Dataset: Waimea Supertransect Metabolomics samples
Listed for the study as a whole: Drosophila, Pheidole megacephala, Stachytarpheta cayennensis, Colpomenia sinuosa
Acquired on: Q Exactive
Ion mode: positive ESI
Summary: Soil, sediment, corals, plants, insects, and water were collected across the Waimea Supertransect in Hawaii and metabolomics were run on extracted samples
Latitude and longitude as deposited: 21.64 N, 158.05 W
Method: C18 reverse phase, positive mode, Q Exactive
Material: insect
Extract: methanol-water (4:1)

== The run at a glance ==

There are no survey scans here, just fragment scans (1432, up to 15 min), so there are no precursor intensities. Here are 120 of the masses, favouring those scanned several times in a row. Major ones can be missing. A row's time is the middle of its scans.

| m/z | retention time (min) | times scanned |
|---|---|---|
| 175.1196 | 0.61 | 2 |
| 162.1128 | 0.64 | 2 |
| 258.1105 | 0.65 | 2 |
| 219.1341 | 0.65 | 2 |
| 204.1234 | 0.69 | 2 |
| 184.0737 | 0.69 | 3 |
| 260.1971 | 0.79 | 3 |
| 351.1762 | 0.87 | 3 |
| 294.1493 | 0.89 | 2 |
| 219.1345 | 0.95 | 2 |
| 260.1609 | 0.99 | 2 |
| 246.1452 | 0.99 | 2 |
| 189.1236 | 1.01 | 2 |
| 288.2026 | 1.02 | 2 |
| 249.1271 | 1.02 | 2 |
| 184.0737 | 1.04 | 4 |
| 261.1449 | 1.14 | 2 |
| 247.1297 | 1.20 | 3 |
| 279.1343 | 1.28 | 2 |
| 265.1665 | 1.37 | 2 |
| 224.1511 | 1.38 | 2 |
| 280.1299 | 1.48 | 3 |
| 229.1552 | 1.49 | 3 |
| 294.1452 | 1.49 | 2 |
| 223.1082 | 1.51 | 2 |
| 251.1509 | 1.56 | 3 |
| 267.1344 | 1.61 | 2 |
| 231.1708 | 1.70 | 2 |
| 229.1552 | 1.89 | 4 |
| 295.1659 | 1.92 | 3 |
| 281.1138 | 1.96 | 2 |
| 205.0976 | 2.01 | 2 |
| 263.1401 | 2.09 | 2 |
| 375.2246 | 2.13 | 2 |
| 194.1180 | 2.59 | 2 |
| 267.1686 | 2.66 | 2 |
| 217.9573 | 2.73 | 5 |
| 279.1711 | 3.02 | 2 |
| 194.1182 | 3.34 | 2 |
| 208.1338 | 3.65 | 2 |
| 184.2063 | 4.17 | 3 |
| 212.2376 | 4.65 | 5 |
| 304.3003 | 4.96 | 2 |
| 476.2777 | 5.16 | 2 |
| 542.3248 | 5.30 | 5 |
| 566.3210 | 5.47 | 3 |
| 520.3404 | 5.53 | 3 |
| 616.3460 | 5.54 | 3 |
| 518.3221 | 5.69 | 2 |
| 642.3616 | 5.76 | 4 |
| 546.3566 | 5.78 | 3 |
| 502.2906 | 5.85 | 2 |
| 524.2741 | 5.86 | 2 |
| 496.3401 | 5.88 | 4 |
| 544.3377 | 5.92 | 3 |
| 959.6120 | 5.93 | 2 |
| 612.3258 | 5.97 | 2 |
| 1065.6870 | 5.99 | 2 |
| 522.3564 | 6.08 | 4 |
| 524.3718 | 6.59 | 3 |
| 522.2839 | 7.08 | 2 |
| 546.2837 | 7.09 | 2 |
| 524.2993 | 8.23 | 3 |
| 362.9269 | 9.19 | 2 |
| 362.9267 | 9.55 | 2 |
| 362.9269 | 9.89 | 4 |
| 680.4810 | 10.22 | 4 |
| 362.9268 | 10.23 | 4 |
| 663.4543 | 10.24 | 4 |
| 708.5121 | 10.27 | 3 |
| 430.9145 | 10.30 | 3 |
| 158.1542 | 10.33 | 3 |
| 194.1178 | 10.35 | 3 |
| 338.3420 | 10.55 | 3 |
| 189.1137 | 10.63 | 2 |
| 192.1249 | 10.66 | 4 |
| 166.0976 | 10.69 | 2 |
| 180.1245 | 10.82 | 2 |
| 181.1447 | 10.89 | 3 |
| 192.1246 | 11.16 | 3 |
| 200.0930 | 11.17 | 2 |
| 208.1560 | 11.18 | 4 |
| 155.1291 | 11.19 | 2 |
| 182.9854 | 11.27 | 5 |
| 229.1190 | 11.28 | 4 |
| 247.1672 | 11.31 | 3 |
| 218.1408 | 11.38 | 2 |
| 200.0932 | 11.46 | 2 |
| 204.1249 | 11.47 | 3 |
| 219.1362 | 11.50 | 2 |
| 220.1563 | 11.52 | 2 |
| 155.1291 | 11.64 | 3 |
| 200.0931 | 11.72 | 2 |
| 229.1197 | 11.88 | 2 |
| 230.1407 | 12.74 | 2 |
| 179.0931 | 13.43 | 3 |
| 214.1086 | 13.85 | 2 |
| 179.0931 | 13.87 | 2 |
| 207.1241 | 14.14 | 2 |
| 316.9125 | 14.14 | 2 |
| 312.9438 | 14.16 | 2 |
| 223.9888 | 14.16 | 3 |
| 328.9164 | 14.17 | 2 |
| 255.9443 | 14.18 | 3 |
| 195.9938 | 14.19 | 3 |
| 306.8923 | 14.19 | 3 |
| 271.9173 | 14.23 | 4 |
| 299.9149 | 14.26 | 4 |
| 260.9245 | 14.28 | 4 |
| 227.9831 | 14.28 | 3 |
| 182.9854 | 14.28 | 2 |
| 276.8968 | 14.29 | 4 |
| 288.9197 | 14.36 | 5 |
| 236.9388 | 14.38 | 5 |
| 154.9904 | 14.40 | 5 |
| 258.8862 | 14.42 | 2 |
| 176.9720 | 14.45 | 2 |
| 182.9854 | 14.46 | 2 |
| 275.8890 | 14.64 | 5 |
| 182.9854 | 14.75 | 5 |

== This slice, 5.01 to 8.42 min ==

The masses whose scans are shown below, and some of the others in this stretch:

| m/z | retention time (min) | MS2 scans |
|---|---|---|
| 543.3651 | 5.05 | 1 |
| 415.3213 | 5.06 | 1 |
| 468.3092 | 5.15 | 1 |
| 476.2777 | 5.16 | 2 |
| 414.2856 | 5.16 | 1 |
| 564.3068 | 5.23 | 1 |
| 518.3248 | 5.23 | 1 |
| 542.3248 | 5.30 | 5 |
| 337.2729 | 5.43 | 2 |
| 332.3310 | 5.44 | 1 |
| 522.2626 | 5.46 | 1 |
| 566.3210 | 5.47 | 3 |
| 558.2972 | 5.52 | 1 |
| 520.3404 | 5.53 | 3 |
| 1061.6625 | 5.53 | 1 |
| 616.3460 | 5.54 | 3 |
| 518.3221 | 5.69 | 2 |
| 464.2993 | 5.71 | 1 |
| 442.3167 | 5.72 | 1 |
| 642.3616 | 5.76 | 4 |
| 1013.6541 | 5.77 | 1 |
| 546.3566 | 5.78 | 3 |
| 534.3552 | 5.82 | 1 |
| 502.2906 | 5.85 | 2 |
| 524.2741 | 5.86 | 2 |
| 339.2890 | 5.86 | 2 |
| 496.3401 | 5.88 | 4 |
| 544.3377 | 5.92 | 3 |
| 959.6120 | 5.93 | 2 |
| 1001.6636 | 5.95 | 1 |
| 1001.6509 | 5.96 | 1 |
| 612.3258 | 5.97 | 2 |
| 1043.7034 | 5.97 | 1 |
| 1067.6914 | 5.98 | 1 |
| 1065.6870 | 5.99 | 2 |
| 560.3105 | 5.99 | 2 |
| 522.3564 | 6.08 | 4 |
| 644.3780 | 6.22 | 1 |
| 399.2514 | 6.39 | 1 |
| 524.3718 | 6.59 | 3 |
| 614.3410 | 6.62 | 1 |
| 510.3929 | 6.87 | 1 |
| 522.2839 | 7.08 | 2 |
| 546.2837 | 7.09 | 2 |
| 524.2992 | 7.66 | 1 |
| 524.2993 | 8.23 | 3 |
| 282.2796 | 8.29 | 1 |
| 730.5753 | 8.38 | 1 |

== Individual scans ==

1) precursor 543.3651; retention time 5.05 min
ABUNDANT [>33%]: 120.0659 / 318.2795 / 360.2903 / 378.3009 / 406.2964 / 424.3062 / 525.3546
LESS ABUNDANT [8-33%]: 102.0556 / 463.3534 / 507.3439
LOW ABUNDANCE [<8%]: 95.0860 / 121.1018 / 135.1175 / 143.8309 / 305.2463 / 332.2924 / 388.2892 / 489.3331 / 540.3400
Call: By mass alone: 121.1018 C9H13+, 120.0659 C4H10NO3+, 102.0556 C4H8NO2+. Formula: undetermined. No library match.

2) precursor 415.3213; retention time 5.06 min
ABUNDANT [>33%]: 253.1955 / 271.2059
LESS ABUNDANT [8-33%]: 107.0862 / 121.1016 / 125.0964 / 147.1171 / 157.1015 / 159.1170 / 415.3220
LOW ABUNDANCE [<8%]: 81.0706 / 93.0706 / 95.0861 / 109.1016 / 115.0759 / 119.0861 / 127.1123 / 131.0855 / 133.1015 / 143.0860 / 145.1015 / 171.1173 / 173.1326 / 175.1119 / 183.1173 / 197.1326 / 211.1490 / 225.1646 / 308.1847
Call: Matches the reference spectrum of diosgenin. Formula C27H42O3, ion [M+H]+, structure CC1CCC2(OC1)OC1CC3C4CC=C5CC(O)CCC5(C)C4CCC3(C)C1C2C.
Peak formulas, by exact mass: m/z 107.0862 C8H11+; m/z 109.1016 C8H13+; m/z 115.0759 C6H11O2+; m/z 119.0861 C9H11+; m/z 121.1016 C9H13+; m/z 125.0964 C8H13O+; m/z 131.0855 C10H11+; m/z 133.1015 C10H13+; m/z 145.1015 C11H13+; m/z 147.1171 C11H15+; m/z 157.1015 C12H13+; m/z 159.1170 C12H15+; m/z 171.1173 C13H15+; m/z 173.1326 C13H17+; m/z 175.1119 C12H15O+; m/z 197.1326 C15H17+; m/z 211.1490 C16H19+; m/z 225.1646 C17H21+ (loss of C10H22O3); m/z 253.1955 C19H25+ (loss of C8H18O3); m/z 415.3220 precursor

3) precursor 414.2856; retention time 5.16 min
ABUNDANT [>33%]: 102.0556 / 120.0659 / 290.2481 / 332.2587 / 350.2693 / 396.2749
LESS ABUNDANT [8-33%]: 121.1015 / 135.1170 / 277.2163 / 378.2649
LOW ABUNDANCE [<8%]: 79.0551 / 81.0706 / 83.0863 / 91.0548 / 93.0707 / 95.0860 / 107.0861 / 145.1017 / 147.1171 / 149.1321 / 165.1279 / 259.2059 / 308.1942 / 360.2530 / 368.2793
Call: Likely formula C22H39NO6 ([M+H]+, ion C22H40NO6+). Confidence 0.93.
Peak formulas, by exact mass: m/z 79.0551 C6H7+; m/z 81.0706 C6H9+; m/z 93.0707 C7H9+; m/z 102.0556 C4H8NO2+; m/z 107.0861 C8H11+; m/z 120.0659 C4H10NO3+; m/z 121.1015 C9H13+; m/z 135.1170 C10H15+; m/z 378.2649 C22H36NO4+ (loss of 2 H2O); m/z 396.2749 C22H38NO5+ (loss of H2O)

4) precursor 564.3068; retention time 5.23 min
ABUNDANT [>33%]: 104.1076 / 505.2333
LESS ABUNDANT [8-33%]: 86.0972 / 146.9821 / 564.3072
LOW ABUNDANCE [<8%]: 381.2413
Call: A weak lead: LPC 20:5, C28H48NO7P, [M+Na]+. Confidence 0.51.
Peak formulas, by exact mass: m/z 86.0972 C5H12N+; m/z 104.1076 C5H14NO+; m/z 146.9821 C2H5NaO4P+; m/z 505.2333 C25H39NaO7P+ (loss of C3H9N); m/z 564.3072 precursor

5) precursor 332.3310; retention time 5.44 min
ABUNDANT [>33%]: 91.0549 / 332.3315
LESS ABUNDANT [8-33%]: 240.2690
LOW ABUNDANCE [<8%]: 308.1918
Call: Tentatively Benzyl-dimethyl-tetradecylammonium, CCCCCCCCCCCCCC[N+](C)(C)Cc1ccccc1 or a related isomer (C23H42N, [M]+). Confidence 0.66. Likely class: Benzene and substituted derivatives.
Peak formulas, by exact mass: m/z 91.0549 C7H7+; m/z 240.2690 C16H34N+ (loss of C7H8); m/z 332.3315 precursor

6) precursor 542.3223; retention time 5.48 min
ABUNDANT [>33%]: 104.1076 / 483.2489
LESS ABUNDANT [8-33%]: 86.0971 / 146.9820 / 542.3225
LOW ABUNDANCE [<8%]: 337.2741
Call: This mass peaks at the same time as that of scan 4, and together they fit one molecule, C28H48NO7P, as [M+Na]+ there and [M+H]+ here. From this scan alone: The ion is C26H50NNaO7P+. Confidence 0.99. Likely class: Glycerophospholipids.
Peak formulas, by exact mass: m/z 86.0971 C5H12N+; m/z 104.1076 C5H14NO+; m/z 146.9820 C2H5NaO4P+; m/z 337.2741 C19H38NaO3+; m/z 483.2489 C23H41NaO7P+ (loss of C3H9N); m/z 542.3225 precursor

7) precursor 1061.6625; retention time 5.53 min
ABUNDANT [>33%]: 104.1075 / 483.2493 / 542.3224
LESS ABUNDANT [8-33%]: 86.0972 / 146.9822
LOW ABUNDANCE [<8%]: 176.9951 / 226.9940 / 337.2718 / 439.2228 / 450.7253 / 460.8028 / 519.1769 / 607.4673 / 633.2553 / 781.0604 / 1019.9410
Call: By mass alone: 104.1075 C5H14NO+, 86.0972 C5H12N+. Formula: undetermined. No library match.

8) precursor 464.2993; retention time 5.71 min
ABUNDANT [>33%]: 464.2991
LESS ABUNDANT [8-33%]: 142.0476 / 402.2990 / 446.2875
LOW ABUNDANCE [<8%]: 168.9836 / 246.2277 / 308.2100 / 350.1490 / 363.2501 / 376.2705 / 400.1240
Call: Best ion formula, uncertain: C24H43NNaO6+. Confidence 0.60.
Peak formulas, by exact mass: m/z 142.0476 C4H9NNaO3+; m/z 376.2705 C19H38NO6+ (loss of C5H5Na); m/z 402.2990 C23H41NNaO3+ (loss of CH2O3); m/z 464.2991 precursor

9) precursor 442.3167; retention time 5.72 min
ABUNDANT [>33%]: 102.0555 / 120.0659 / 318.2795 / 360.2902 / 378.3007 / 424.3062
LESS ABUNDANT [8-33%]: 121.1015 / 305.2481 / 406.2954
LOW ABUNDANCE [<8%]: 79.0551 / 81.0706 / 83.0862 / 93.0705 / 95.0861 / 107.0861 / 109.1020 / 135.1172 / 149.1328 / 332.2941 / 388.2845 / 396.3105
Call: Likely formula C24H43NO6 ([M+H]+, ion C24H44NO6+). Confidence 0.93.
Peak formulas, by exact mass: m/z 81.0706 C6H9+; m/z 93.0705 C7H9+; m/z 95.0861 C7H11+; m/z 102.0555 C4H8NO2+; m/z 120.0659 C4H10NO3+; m/z 121.1015 C9H13+; m/z 135.1172 C10H15+; m/z 305.2481 C20H33O2+ (loss of C4H11NO4); m/z 360.2902 C23H38NO2+; m/z 378.3007 C23H40NO3+ (loss of CH2O2 + H2O)

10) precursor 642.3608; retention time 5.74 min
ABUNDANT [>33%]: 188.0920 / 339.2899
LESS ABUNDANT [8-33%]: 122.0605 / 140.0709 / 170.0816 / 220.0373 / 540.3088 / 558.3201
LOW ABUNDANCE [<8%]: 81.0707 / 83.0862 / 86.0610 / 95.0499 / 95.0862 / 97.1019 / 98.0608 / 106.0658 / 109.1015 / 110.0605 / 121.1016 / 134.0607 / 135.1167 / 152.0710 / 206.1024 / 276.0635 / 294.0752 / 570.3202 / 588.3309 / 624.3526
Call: By mass alone: 122.0605 C7H8NO+, 95.0862 C7H11+. Ranked ion formulas (unconfirmed): C31H52N3O11+ 0.18. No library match.

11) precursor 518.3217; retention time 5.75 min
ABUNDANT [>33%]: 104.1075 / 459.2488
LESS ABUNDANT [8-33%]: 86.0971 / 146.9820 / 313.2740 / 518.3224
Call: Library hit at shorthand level: LPC 16:0 | C24H50NO7P | [M+Na]+.
Peak formulas, by exact mass: m/z 86.0971 C5H12N+; m/z 104.1075 C5H14NO+; m/z 146.9820 C2H5NaO4P+; m/z 459.2488 C21H41NaO7P+ (loss of C3H9N); m/z 518.3224 precursor

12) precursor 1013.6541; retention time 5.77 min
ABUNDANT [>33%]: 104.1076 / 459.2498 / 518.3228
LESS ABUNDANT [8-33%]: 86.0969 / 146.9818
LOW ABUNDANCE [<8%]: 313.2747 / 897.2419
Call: Comes out with scan 11, and together they fit one molecule, C24H50NO7P, as [M+Na]+ there and [2M+Na]+ here. So this ion is probably C48H100N2NaO14P2+.
Peak formulas, by exact mass: m/z 86.0969 C5H12N+; m/z 104.1076 C5H14NO+

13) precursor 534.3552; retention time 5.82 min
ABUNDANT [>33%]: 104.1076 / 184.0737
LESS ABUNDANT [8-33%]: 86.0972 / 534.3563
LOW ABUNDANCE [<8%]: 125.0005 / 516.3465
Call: Level 3: LPC 19:2 | C27H52NO7P | [M+H]+.
Peak formulas, by exact mass: m/z 86.0972 C5H12N+; m/z 104.1076 C5H14NO+; m/z 125.0005 C2H6O4P+; m/z 184.0737 C5H15NO4P+; m/z 516.3465 C27H51NO6P+ (loss of H2O); m/z 534.3563 precursor

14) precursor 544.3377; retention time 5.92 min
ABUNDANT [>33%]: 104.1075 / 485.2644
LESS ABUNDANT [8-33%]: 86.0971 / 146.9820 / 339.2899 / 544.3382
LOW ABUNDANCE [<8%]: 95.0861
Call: Lipid LPC 18:1 (C26H52NO7P, [M+Na]+), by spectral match.
Peak formulas, by exact mass: m/z 86.0971 C5H12N+; m/z 95.0861 C7H11+; m/z 104.1075 C5H14NO+; m/z 146.9820 C2H5NaO4P+; m/z 485.2644 C23H43NaO7P+ (loss of C3H9N); m/z 544.3382 precursor

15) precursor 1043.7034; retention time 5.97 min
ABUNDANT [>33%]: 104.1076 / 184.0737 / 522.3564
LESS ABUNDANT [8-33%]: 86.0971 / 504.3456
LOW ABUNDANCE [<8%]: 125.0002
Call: Elutes with scan 14, and the two masses fit one molecule, C26H52NO7P, as [M+Na]+ there and [2M+H]+ here. So this ion is probably C52H105N2O14P2+.
Peak formulas, by exact mass: m/z 86.0971 C5H12N+; m/z 104.1076 C5H14NO+; m/z 125.0002 C2H6O4P+; m/z 184.0737 C5H15NO4P+; m/z 504.3456 C26H51NO6P+

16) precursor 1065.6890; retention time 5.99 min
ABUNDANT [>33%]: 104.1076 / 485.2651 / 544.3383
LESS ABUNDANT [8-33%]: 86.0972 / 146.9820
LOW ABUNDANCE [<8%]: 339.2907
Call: Comes out with scan 14, and together they fit one molecule, C26H52NO7P, as [M+Na]+ there and [2M+Na]+ here. So this ion is probably C52H104N2NaO14P2+.
Peak formulas, by exact mass: m/z 86.0972 C5H12N+; m/z 104.1076 C5H14NO+; m/z 146.9820 C2H5NaO4P+

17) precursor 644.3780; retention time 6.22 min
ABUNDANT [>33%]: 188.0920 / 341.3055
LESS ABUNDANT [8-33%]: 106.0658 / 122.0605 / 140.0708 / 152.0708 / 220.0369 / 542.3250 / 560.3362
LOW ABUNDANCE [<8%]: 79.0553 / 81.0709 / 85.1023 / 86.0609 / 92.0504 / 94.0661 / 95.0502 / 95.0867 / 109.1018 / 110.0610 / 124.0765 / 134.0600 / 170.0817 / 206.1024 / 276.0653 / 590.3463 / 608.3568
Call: Likely formula C29H58NO12P ([M+H]+, ion C29H59NO12P+). Confidence 0.91. Likely class: Glycerophospholipids.
Ranked candidates for C29H58NO12P [M+H]+: CCCCCCCCCCCCCCCCCC(=O)OCC(O)COP(=O)(O)OCCNCC1(O)OCC(O)C(O)C1O: 0.32; CCCCCCCCCCCCCCCCCC(=O)OC(CO)COP(=O)(O)OCCNCC1(O)OCC(O)C(O)C1O: 0.17; none of these: 0.51
Peak formulas, by exact mass: m/z 106.0658 C7H8N+; m/z 110.0610 C6H8NO+; m/z 122.0605 C7H8NO+; m/z 124.0765 C7H10NO+; m/z 134.0600 C8H8NO+; m/z 140.0708 C7H10NO2+; m/z 152.0708 C8H10NO2+; m/z 170.0817 C8H12NO3+; m/z 188.0920 C8H14NO4+; m/z 206.1024 C8H16NO5+; m/z 341.3055 C21H41O3+; m/z 560.3362 C28H51NO8P+

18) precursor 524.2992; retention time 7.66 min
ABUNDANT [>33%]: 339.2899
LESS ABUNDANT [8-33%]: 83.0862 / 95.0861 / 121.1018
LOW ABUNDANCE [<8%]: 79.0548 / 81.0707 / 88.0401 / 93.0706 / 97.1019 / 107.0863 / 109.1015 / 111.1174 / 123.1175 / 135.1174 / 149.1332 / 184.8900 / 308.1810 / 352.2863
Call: The ion is C24H47NO9P+. Confidence 1.00.
Peak formulas, by exact mass: m/z 81.0707 C6H9+; m/z 83.0862 C6H11+; m/z 88.0401 C3H6NO2+; m/z 95.0861 C7H11+; m/z 97.1019 C7H13+; m/z 109.1015 C8H13+; m/z 121.1018 C9H13+; m/z 135.1174 C10H15+; m/z 339.2899 C21H39O3+ (loss of C3H8NO6P); m/z 352.2863 C21H38NO3+ (loss of C3H9O6P)

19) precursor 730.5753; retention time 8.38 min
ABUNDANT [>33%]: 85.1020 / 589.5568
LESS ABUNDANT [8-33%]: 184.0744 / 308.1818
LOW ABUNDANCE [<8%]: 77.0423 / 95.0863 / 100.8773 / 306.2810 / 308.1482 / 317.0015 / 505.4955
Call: The ion is C41H81NO7P+. Confidence 0.98. Likely class: Glycerophospholipids.
Peak formulas, by exact mass: m/z 85.1020 C6H13+; m/z 95.0863 C7H11+; m/z 184.0744 C5H15NO4P+; m/z 306.2810 C20H36NO+; m/z 589.5568 C39H73O3+ (loss of C2H8NO4P)

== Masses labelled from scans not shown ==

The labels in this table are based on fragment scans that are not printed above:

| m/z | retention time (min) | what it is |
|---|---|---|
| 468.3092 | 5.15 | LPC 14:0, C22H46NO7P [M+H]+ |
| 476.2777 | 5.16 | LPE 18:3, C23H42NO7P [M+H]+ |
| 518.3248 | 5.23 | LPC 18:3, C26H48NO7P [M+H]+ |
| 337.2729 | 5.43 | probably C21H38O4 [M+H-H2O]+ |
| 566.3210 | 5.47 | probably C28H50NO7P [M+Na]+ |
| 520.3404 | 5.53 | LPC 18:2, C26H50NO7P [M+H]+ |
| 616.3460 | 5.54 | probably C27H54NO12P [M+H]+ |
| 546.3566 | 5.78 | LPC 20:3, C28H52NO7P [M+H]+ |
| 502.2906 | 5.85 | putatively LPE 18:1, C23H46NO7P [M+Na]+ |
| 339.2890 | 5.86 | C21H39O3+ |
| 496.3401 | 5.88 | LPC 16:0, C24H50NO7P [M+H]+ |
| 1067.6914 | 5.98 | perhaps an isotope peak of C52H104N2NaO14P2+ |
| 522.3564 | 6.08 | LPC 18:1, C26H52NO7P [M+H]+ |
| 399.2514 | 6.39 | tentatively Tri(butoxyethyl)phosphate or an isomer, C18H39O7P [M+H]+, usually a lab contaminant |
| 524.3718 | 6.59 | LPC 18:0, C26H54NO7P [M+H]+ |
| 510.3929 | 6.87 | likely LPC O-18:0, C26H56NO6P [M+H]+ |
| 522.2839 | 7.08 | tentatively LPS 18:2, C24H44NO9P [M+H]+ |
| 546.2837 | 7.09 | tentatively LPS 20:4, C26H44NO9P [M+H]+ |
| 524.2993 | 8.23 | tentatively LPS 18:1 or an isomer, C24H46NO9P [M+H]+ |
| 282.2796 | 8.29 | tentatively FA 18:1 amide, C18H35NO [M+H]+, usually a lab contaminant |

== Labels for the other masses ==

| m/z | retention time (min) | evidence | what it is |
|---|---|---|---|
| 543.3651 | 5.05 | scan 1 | no label |
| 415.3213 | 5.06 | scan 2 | putatively diosgenin, C27H42O3 [M+H]+ |
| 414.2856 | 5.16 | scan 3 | probably C22H39NO6 [M+H]+ |
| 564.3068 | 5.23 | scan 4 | tentatively LPC 20:5, C28H48NO7P [M+Na]+ |
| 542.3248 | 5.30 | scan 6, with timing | C26H50NNaO7P+, though it may just be [M+H]+ of the molecule that gives 564.3068 (tentatively LPC 20:5) |
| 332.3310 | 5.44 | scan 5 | tentatively Benzyl-dimethyl-tetradecylammonium or an isomer, C23H42N [M]+, usually a lab contaminant |
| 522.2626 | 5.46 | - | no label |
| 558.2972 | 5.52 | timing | probably [M+K]+ of the molecule that gives 520.3404 (LPC 18:2) |
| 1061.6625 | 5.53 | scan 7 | no label |
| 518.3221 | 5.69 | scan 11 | putatively LPC 16:0, C24H50NO7P [M+Na]+ |
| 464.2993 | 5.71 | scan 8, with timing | probably [M+Na]+ of the molecule that gives 442.3167 (C24H43NO6) |
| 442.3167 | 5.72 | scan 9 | probably C24H43NO6 [M+H]+ |
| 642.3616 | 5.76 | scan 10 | no label |
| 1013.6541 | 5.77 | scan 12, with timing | probably [2M+Na]+ of the molecule that gives 518.3221 (putatively LPC 16:0) |
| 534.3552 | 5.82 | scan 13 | LPC 19:2, C27H52NO7P [M+H]+ |
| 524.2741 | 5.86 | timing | probably [M+2Na-H]+ of the molecule that gives 502.2906 (putatively LPE 18:1) |
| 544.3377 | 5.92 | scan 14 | putatively LPC 18:1, C26H52NO7P [M+Na]+ |
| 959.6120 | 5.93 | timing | probably [2M+H]+ of the molecule that gives 502.2906 (putatively LPE 18:1) |
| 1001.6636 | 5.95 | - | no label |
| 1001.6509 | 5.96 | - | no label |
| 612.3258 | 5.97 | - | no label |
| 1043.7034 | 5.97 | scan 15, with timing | probably [2M+H]+ of the molecule that gives 544.3377 (putatively LPC 18:1) |
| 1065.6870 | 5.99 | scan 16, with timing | probably [2M+Na]+ of the molecule that gives 544.3377 (putatively LPC 18:1) |
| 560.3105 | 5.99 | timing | probably [M+K]+ of the molecule that gives 544.3377 (putatively LPC 18:1) |
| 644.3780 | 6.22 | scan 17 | probably C29H58NO12P [M+H]+ |
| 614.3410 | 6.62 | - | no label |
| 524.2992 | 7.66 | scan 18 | C24H47NO9P+ |
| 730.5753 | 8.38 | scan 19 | C41H81NO7P+ |

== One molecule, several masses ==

- At 5.53 min, 2 masses probably come from one molecule, LPC 18:2 (C26H50NO7P): 520.3404 [M+H]+ and 558.2972 [M+K]+.
- At 5.69 min, 2 masses probably come from one molecule, putatively LPC 16:0 (C24H50NO7P): 518.3221 [M+Na]+ and 1013.6541 [2M+Na]+.
- At 5.72 min, 2 masses probably come from one molecule, C24H43NO6: 442.3167 [M+H]+ and 464.2993 [M+Na]+.
- At 5.85 min, 3 masses probably come from one molecule, putatively LPE 18:1 (C23H46NO7P): 502.2906 [M+Na]+, 524.2741 [M+2Na-H]+ and 959.6120 [2M+H]+.
- At 5.92 min, 4 masses probably come from one molecule, putatively LPC 18:1 (C26H52NO7P): 544.3377 [M+Na]+, 560.3105 [M+K]+, 1043.7034 [2M+H]+ and 1065.6870 [2M+Na]+.